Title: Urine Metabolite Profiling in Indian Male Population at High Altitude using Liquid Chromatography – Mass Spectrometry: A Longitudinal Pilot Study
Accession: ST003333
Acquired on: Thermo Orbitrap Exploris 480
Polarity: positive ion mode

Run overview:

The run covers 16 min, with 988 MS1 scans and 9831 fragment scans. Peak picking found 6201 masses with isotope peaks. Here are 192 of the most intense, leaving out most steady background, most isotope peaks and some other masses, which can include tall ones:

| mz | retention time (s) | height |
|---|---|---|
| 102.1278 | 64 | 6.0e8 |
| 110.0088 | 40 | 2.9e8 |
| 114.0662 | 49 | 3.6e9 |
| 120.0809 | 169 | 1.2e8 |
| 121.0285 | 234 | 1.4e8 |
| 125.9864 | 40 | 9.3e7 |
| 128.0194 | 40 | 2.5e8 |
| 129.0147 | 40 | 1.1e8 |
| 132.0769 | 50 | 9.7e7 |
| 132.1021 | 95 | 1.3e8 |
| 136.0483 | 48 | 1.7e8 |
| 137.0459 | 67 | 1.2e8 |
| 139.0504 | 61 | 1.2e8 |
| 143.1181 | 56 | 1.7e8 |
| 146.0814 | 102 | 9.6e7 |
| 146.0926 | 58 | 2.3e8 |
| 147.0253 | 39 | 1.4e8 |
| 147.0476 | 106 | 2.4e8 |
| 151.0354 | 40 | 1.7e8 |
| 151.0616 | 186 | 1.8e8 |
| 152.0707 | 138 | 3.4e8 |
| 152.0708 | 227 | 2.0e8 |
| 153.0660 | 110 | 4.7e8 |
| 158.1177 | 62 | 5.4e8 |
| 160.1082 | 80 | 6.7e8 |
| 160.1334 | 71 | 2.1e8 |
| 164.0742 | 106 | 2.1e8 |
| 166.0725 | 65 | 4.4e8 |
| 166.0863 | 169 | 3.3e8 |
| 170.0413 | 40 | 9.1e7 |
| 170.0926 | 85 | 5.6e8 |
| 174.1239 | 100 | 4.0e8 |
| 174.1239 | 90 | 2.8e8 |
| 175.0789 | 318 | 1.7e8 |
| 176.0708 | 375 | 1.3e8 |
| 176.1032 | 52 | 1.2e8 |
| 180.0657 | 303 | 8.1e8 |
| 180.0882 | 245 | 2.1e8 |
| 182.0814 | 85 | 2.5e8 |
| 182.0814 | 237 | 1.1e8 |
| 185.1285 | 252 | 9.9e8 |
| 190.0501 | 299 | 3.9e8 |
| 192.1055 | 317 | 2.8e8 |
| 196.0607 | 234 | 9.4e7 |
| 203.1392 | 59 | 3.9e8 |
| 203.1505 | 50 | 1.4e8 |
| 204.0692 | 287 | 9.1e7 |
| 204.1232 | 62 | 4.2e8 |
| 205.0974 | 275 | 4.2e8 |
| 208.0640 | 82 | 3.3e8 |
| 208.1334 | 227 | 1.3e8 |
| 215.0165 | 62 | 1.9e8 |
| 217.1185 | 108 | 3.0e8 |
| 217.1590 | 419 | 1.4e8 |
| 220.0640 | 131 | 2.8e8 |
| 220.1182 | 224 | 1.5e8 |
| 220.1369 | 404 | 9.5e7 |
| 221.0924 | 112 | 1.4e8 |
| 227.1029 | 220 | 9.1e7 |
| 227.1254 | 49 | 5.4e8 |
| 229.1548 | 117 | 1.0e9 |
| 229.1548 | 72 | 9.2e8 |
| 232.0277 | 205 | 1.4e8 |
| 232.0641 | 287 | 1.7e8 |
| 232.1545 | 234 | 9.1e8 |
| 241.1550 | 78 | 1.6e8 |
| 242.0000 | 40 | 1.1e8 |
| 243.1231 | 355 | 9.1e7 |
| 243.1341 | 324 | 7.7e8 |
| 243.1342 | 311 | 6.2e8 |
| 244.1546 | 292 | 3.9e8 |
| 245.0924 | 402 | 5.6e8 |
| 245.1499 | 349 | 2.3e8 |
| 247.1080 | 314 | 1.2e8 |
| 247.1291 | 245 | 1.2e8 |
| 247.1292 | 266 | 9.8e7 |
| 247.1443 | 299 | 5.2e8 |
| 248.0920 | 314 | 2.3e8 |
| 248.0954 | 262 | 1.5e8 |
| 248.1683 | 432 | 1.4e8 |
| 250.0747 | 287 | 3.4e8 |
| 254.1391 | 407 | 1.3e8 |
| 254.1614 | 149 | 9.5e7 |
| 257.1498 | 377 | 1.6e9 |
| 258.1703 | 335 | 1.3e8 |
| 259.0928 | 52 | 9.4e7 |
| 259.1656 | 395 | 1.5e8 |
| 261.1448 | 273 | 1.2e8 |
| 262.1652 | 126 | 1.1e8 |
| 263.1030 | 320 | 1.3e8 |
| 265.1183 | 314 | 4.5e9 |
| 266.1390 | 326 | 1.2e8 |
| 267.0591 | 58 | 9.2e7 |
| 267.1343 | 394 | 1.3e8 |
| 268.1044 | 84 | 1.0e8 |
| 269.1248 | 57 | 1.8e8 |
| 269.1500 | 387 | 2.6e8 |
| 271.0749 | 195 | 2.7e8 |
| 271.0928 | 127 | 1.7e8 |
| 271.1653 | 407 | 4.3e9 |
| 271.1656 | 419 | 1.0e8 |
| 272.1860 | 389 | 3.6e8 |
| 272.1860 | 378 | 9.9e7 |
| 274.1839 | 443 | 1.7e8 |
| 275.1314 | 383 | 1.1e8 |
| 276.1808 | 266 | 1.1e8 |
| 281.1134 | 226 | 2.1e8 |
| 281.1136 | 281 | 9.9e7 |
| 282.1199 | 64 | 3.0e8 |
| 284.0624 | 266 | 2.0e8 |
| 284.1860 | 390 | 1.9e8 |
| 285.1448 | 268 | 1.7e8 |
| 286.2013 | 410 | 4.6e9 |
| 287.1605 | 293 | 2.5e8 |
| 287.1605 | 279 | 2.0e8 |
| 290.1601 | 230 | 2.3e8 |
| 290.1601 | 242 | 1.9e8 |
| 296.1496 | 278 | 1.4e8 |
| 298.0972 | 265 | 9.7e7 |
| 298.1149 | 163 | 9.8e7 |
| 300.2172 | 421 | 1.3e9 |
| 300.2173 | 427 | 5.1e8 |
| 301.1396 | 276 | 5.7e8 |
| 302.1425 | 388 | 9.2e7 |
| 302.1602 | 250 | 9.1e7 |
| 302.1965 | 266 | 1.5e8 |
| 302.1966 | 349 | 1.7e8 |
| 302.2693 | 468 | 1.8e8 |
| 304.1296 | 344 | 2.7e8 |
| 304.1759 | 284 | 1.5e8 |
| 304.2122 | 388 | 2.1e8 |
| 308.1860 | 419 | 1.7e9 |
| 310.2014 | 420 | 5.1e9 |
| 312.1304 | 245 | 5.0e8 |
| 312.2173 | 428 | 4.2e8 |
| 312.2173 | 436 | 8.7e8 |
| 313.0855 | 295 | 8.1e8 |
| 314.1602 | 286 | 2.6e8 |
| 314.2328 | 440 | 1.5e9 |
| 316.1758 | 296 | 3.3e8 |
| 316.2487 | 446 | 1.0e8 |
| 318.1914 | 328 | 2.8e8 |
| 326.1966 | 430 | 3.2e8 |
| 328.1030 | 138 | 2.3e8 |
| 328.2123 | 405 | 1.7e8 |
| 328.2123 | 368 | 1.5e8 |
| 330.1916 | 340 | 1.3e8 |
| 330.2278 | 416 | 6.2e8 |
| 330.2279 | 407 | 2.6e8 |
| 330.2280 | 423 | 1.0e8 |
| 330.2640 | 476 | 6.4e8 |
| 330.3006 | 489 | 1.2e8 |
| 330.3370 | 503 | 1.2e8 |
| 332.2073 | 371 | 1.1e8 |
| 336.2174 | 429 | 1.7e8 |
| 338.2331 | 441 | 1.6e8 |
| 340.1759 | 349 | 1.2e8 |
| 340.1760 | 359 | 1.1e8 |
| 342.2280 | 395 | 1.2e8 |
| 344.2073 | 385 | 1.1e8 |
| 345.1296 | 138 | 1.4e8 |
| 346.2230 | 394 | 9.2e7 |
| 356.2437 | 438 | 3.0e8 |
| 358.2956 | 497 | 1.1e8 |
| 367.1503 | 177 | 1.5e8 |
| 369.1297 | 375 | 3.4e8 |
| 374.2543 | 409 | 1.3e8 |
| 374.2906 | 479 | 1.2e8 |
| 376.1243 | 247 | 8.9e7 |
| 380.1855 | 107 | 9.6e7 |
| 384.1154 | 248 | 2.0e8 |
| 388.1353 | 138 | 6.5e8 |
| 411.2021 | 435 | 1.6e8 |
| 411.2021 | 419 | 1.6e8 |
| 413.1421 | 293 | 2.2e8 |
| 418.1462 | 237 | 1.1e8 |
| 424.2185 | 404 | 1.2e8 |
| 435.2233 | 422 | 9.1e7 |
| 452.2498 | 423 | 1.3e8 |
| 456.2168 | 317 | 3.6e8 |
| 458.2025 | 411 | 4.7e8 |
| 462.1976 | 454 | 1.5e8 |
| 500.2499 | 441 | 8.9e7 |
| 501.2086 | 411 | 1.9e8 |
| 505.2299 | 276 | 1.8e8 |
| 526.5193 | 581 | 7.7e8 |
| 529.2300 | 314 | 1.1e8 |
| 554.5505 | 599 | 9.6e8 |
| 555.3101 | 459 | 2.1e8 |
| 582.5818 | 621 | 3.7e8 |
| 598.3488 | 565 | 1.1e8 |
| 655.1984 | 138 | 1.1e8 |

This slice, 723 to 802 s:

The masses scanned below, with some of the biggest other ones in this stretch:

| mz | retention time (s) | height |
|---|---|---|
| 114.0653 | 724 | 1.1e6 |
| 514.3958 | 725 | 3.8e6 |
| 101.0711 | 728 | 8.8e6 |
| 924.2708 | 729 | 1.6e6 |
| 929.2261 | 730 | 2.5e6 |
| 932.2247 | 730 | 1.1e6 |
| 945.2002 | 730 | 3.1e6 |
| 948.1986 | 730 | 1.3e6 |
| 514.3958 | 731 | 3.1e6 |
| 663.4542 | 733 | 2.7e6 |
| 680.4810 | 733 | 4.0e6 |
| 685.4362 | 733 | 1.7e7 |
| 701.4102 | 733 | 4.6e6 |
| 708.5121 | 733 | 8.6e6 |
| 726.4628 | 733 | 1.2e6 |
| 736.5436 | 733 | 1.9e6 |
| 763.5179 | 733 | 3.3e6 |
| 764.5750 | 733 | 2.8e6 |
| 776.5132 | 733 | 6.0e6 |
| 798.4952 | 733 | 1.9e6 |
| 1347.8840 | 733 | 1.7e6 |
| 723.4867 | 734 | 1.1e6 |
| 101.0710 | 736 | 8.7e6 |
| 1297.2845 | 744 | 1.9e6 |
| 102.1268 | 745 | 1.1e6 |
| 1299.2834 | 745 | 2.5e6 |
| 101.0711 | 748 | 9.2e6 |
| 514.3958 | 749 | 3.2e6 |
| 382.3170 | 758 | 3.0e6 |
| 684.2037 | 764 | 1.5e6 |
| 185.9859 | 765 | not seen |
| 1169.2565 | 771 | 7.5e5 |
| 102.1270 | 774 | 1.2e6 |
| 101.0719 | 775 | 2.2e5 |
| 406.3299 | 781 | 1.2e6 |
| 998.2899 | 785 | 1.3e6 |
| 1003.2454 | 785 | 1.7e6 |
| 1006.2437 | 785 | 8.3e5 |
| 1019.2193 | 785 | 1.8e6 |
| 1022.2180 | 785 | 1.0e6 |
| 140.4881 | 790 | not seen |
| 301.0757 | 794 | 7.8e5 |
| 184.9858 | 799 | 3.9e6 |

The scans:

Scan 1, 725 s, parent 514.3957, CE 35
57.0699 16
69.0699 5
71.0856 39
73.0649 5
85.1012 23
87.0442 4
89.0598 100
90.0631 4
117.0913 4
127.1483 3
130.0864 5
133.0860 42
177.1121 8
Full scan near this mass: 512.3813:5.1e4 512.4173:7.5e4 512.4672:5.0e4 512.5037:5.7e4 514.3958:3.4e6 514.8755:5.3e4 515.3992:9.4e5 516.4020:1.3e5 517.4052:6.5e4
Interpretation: Likely formula C25H52O9 ([M+NH4]+, ion C25H56NO9+). Class: Organooxygen compounds.
Peaks: 177.1121 C8H17O4+; 133.0860 C6H13O3+; 89.0598 C4H9O2+; 87.0442 C4H7O2+; 85.1012 C6H13+; 73.0649 C4H9O+; 71.0856 C5H11+; 69.0699 C5H9+; 57.0699 C4H9+
Ranked candidates for C25H52O9 [M+NH4]+: CCCCCCCCCOCCOCCOCCOCCOCCOCCOCCOCCO (0.46); CC(C)CCCCCCOCCOCCOCCOCCOCCOCCOCCOCCO (in silico) (0.03); something else (0.51)

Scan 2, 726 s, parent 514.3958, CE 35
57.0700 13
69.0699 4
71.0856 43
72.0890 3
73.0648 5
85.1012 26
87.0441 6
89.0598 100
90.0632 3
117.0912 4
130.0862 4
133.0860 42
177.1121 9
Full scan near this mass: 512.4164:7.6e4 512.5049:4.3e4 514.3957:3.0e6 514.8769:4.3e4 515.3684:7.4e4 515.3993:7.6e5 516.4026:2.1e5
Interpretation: Likely formula C25H52O9 ([M+NH4]+, ion C25H56NO9+). Class: Organooxygen compounds.
Peaks: 177.1121 C8H17O4+; 133.0860 C6H13O3+; 89.0598 C4H9O2+; 87.0441 C4H7O2+; 85.1012 C6H13+; 73.0648 C4H9O+; 71.0856 C5H11+; 69.0699 C5H9+; 57.0700 C4H9+
Ranked candidates for C25H52O9 [M+NH4]+: CCCCCCCCCOCCOCCOCCOCCOCCOCCOCCOCCO (0.46); CC(C)CCCCCCOCCOCCOCCOCCOCCOCCOCCOCCO (in silico) (0.03); something else (0.51)

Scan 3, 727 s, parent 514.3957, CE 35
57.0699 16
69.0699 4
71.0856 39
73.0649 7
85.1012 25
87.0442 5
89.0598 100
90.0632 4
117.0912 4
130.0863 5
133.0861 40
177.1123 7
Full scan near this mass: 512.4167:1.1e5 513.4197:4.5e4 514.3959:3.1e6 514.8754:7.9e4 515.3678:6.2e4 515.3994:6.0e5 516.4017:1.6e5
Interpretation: Likely formula C25H52O9 ([M+NH4]+, ion C25H56NO9+). Class: Organooxygen compounds.
Peaks: 177.1123 C8H17O4+; 133.0861 C6H13O3+; 89.0598 C4H9O2+; 87.0442 C4H7O2+; 85.1012 C6H13+; 73.0649 C4H9O+; 71.0856 C5H11+; 57.0699 C4H9+
Ranked candidates for C25H52O9 [M+NH4]+: CCCCCCCCCOCCOCCOCCOCCOCCOCCOCCOCCO (0.46); CC(C)CCCCCCOCCOCCOCCOCCOCCOCCOCCOCCO (in silico) (0.03); something else (0.51)

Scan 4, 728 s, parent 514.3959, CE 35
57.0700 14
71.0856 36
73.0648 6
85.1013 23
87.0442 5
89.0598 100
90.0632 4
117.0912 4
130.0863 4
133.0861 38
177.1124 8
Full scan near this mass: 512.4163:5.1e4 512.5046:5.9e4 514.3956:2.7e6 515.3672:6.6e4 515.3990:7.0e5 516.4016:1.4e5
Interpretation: Likely formula C25H52O9 ([M+NH4]+, ion C25H56NO9+). Class: Organooxygen compounds.
Peaks: 177.1124 C8H17O4+; 133.0861 C6H13O3+; 89.0598 C4H9O2+; 87.0442 C4H7O2+; 85.1013 C6H13+; 73.0648 C4H9O+; 71.0856 C5H11+; 57.0700 C4H9+
Ranked candidates for C25H52O9 [M+NH4]+: CCCCCCCCCOCCOCCOCCOCCOCCOCCOCCOCCO (0.46); CC(C)CCCCCCOCCOCCOCCOCCOCCOCCOCCOCCO (in silico) (0.03); something else (0.51)

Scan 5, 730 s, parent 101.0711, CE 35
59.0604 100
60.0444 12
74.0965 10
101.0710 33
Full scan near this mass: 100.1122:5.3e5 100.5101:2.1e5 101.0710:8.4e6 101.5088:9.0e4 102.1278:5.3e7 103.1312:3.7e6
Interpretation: Likely formula C4H8N2O ([M+H]+, ion C4H9N2O+).
Peaks: 101.0710 C4H9N2O+ precursor; 60.0444 C2H6NO+ (C2H3N lost); 59.0604 C2H7N2+ (C2H2O lost)
Ranked candidates for C4H8N2O [M+H]+: N-(1-aminoethenyl)acetamide, C=C(N)NC(C)=O (0.19); N-(methyliminomethyl)acetamide, CN=CNC(C)=O (0.07); something else (0.74)

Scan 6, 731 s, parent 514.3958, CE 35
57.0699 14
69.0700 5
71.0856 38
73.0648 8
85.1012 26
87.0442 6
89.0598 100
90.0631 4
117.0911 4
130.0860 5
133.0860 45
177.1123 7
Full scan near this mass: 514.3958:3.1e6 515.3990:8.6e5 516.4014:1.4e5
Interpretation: Likely formula C25H52O9 ([M+NH4]+, ion C25H56NO9+). Class: Organooxygen compounds.
Peaks: 177.1123 C8H17O4+; 133.0860 C6H13O3+; 89.0598 C4H9O2+; 87.0442 C4H7O2+; 85.1012 C6H13+; 73.0648 C4H9O+; 71.0856 C5H11+; 69.0700 C5H9+; 57.0699 C4H9+
Ranked candidates for C25H52O9 [M+NH4]+: CCCCCCCCCOCCOCCOCCOCCOCCOCCOCCOCCO (0.46); CC(C)CCCCCCOCCOCCOCCOCCOCCOCCOCCOCCO (in silico) (0.03); something else (0.51)

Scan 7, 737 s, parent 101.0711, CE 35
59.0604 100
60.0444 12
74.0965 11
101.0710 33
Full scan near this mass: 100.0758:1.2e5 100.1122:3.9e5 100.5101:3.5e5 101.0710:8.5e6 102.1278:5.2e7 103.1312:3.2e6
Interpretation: Likely formula C4H8N2O ([M+H]+, ion C4H9N2O+).
Peaks: 101.0710 C4H9N2O+ precursor; 60.0444 C2H6NO+ (C2H3N lost); 59.0604 C2H7N2+ (C2H2O lost)
Ranked candidates for C4H8N2O [M+H]+: N-(1-aminoethenyl)acetamide, C=C(N)NC(C)=O (0.19); N-(methyliminomethyl)acetamide, CN=CNC(C)=O (0.07); something else (0.74)

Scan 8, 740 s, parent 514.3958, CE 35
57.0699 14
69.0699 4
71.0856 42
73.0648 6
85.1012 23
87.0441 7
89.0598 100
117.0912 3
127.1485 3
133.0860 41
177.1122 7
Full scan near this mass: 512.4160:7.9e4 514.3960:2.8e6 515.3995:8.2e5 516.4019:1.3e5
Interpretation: Likely formula C25H52O9 ([M+NH4]+, ion C25H56NO9+). Class: Organooxygen compounds.
Peaks: 177.1122 C8H17O4+; 133.0860 C6H13O3+; 89.0598 C4H9O2+; 87.0441 C4H7O2+; 85.1012 C6H13+; 73.0648 C4H9O+; 71.0856 C5H11+; 69.0699 C5H9+; 57.0699 C4H9+
Ranked candidates for C25H52O9 [M+NH4]+: CCCCCCCCCOCCOCCOCCOCCOCCOCCOCCOCCO (0.46); CC(C)CCCCCCOCCOCCOCCOCCOCCOCCOCCOCCO (in silico) (0.03); something else (0.51)

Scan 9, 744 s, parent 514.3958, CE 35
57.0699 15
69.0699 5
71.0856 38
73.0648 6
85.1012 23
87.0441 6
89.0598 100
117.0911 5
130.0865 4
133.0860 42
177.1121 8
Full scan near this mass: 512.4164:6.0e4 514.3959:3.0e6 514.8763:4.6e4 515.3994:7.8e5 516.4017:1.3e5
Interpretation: Likely formula C25H52O9 ([M+NH4]+, ion C25H56NO9+). Class: Organooxygen compounds.
Peaks: 177.1121 C8H17O4+; 133.0860 C6H13O3+; 117.0911 C6H13O2+; 89.0598 C4H9O2+; 87.0441 C4H7O2+; 85.1012 C6H13+; 73.0648 C4H9O+; 71.0856 C5H11+; 69.0699 C5H9+; 57.0699 C4H9+
Ranked candidates for C25H52O9 [M+NH4]+: CCCCCCCCCOCCOCCOCCOCCOCCOCCOCCOCCO (0.46); CC(C)CCCCCCOCCOCCOCCOCCOCCOCCOCCOCCO (in silico) (0.03); something else (0.51)

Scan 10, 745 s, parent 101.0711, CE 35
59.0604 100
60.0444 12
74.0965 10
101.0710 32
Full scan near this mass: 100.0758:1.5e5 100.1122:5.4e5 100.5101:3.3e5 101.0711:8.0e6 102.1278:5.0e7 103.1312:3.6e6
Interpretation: Likely formula C4H8N2O ([M+H]+, ion C4H9N2O+). Class: Carboxylic acids and derivatives.
Peaks: 101.0710 C4H9N2O+ precursor; 60.0444 C2H6NO+ (C2H3N lost); 59.0604 C2H7N2+ (C2H2O lost)
Ranked candidates for C4H8N2O [M+H]+: N-(1-aminoethylidene)acetamide, CC(=O)N=C(C)N (0.20); N-(methyliminomethyl)acetamide, CN=CNC(C)=O (0.05); something else (0.75)

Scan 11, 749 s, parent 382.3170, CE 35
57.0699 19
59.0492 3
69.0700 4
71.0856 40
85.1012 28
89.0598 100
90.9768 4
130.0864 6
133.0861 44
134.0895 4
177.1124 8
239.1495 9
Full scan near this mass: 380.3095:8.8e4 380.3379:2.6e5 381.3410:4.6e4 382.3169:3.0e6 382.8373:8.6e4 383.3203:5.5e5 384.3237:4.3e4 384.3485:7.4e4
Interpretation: Tentatively 3,6,9,12,15-Pentaoxatetracosan-1-ol, CCCCCCCCCOCCOCCOCCOCCOCCO or a related isomer (C19H40O6, [M+NH4]+). Class: Organooxygen compounds.
Peaks: 239.1495 C10H23O6+ (C9H21N lost); 177.1124 C8H17O4+; 133.0861 C6H13O3+; 89.0598 C4H9O2+; 85.1012 C6H13+; 71.0856 C5H11+; 69.0700 C5H9+; 57.0699 C4H9+
Ranked candidates for C19H40O6 [M+NH4]+: 3,6,9,12,15-Pentaoxatetracosan-1-ol, CCCCCCCCCOCCOCCOCCOCCOCCO (0.37); CCC(C)CCCCCOCCOCCOCCOCCOCCO (0.07); CCCCCCC(C)COCCOCCOCCOCCOCCO (0.07); CCCC(C)CCCCOCCOCCOCCOCCOCCO (0.05); CCCCCC(C)CCOCCOCCOCCOCCOCCO (0.05); something else (0.39)

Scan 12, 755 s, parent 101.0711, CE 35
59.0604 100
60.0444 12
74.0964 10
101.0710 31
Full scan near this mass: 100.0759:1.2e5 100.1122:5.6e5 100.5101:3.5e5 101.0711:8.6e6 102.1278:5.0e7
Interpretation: Likely formula C4H8N2O ([M+H]+, ion C4H9N2O+).
Peaks: 101.0710 C4H9N2O+ precursor; 60.0444 C2H6NO+ (C2H3N lost); 59.0604 C2H7N2+ (C2H2O lost)
Ranked candidates for C4H8N2O [M+H]+: N-(1-aminoethenyl)acetamide, C=C(N)NC(C)=O (0.19); N-(methyliminomethyl)acetamide, CN=CNC(C)=O (0.07); something else (0.74)

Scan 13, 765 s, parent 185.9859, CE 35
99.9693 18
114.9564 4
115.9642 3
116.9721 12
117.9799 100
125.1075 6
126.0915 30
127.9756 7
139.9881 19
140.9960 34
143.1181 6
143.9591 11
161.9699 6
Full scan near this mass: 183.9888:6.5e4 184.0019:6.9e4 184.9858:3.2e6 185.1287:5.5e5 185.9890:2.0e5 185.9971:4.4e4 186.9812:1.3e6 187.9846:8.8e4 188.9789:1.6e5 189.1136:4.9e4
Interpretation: Reads as inorganic or metal-containing ion.

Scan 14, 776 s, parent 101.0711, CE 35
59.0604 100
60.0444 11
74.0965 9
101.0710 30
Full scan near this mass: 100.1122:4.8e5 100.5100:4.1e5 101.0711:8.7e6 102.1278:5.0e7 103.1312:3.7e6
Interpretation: Likely formula C4H8N2O ([M+H]+, ion C4H9N2O+).
Peaks: 101.0710 C4H9N2O+ precursor; 60.0444 C2H6NO+ (C2H3N lost); 59.0604 C2H7N2+ (C2H2O lost)
Ranked candidates for C4H8N2O [M+H]+: N-(1-aminoethenyl)acetamide, C=C(N)NC(C)=O (0.19); N-(methyliminomethyl)acetamide, CN=CNC(C)=O (0.07); something else (0.74)

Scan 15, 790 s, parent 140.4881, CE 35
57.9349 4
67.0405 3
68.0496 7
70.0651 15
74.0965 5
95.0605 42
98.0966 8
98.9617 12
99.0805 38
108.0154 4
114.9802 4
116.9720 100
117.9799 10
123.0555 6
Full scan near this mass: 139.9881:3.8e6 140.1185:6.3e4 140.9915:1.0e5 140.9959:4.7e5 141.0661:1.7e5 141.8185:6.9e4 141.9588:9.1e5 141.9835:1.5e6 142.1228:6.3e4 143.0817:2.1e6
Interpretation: Unknown.

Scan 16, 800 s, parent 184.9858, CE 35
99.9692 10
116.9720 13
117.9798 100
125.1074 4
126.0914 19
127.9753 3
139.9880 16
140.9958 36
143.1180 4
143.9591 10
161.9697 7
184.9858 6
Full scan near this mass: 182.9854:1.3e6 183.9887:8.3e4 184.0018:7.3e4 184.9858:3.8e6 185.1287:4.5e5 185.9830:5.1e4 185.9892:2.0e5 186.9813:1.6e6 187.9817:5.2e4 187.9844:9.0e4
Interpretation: Reads as inorganic or metal-containing ion.

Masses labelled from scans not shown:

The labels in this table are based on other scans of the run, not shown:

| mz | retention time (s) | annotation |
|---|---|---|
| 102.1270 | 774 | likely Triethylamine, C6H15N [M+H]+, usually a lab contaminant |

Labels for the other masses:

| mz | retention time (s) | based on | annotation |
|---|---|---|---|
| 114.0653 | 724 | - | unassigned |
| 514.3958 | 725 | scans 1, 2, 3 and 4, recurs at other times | probably C25H52O9 [M+NH4]+ (perhaps background, or a peak's tail) |
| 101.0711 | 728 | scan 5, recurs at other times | probably C4H8N2O [M+H]+ (perhaps background, or a peak's tail) |
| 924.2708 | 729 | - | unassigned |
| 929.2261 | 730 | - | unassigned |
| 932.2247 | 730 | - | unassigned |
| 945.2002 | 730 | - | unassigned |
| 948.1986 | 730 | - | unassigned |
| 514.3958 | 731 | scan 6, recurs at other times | probably C25H52O9 [M+NH4]+ (perhaps background, or a peak's tail) |
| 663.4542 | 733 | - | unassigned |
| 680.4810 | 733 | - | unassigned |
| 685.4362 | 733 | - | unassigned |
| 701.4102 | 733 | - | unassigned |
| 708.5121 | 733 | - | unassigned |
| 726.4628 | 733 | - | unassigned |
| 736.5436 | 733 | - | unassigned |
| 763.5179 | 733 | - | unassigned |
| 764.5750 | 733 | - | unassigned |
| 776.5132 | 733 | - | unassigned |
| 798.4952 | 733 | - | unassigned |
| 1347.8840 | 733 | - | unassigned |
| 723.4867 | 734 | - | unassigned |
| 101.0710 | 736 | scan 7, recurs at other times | probably C4H8N2O [M+H]+ (perhaps background, or a peak's tail) |
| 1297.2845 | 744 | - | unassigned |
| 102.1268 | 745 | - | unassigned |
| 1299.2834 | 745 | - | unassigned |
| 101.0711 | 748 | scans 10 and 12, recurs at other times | probably C4H8N2O [M+H]+ (perhaps background, or a peak's tail) |
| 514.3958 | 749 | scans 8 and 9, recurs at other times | probably C25H52O9 [M+NH4]+ (perhaps background, or a peak's tail) |
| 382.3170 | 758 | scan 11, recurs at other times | tentatively 3,6,9,12,15-Pentaoxatetracosan-1-ol or an isomer, C19H40O6 [M+NH4]+, usually a lab contaminant (perhaps background, or a peak's tail) |
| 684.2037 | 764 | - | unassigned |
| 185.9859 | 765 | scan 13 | probably an inorganic or metal-containing ion (not in the survey scan, so doubtful) |
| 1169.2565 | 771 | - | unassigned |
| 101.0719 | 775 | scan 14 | probably C4H8N2O [M+H]+ |
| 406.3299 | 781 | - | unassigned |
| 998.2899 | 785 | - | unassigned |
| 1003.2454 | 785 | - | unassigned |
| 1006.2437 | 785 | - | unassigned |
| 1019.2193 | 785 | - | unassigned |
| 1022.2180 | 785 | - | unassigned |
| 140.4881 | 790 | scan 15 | unassigned |
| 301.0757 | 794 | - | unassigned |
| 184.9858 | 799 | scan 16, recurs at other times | probably an inorganic or metal-containing ion (perhaps background, or a peak's tail) |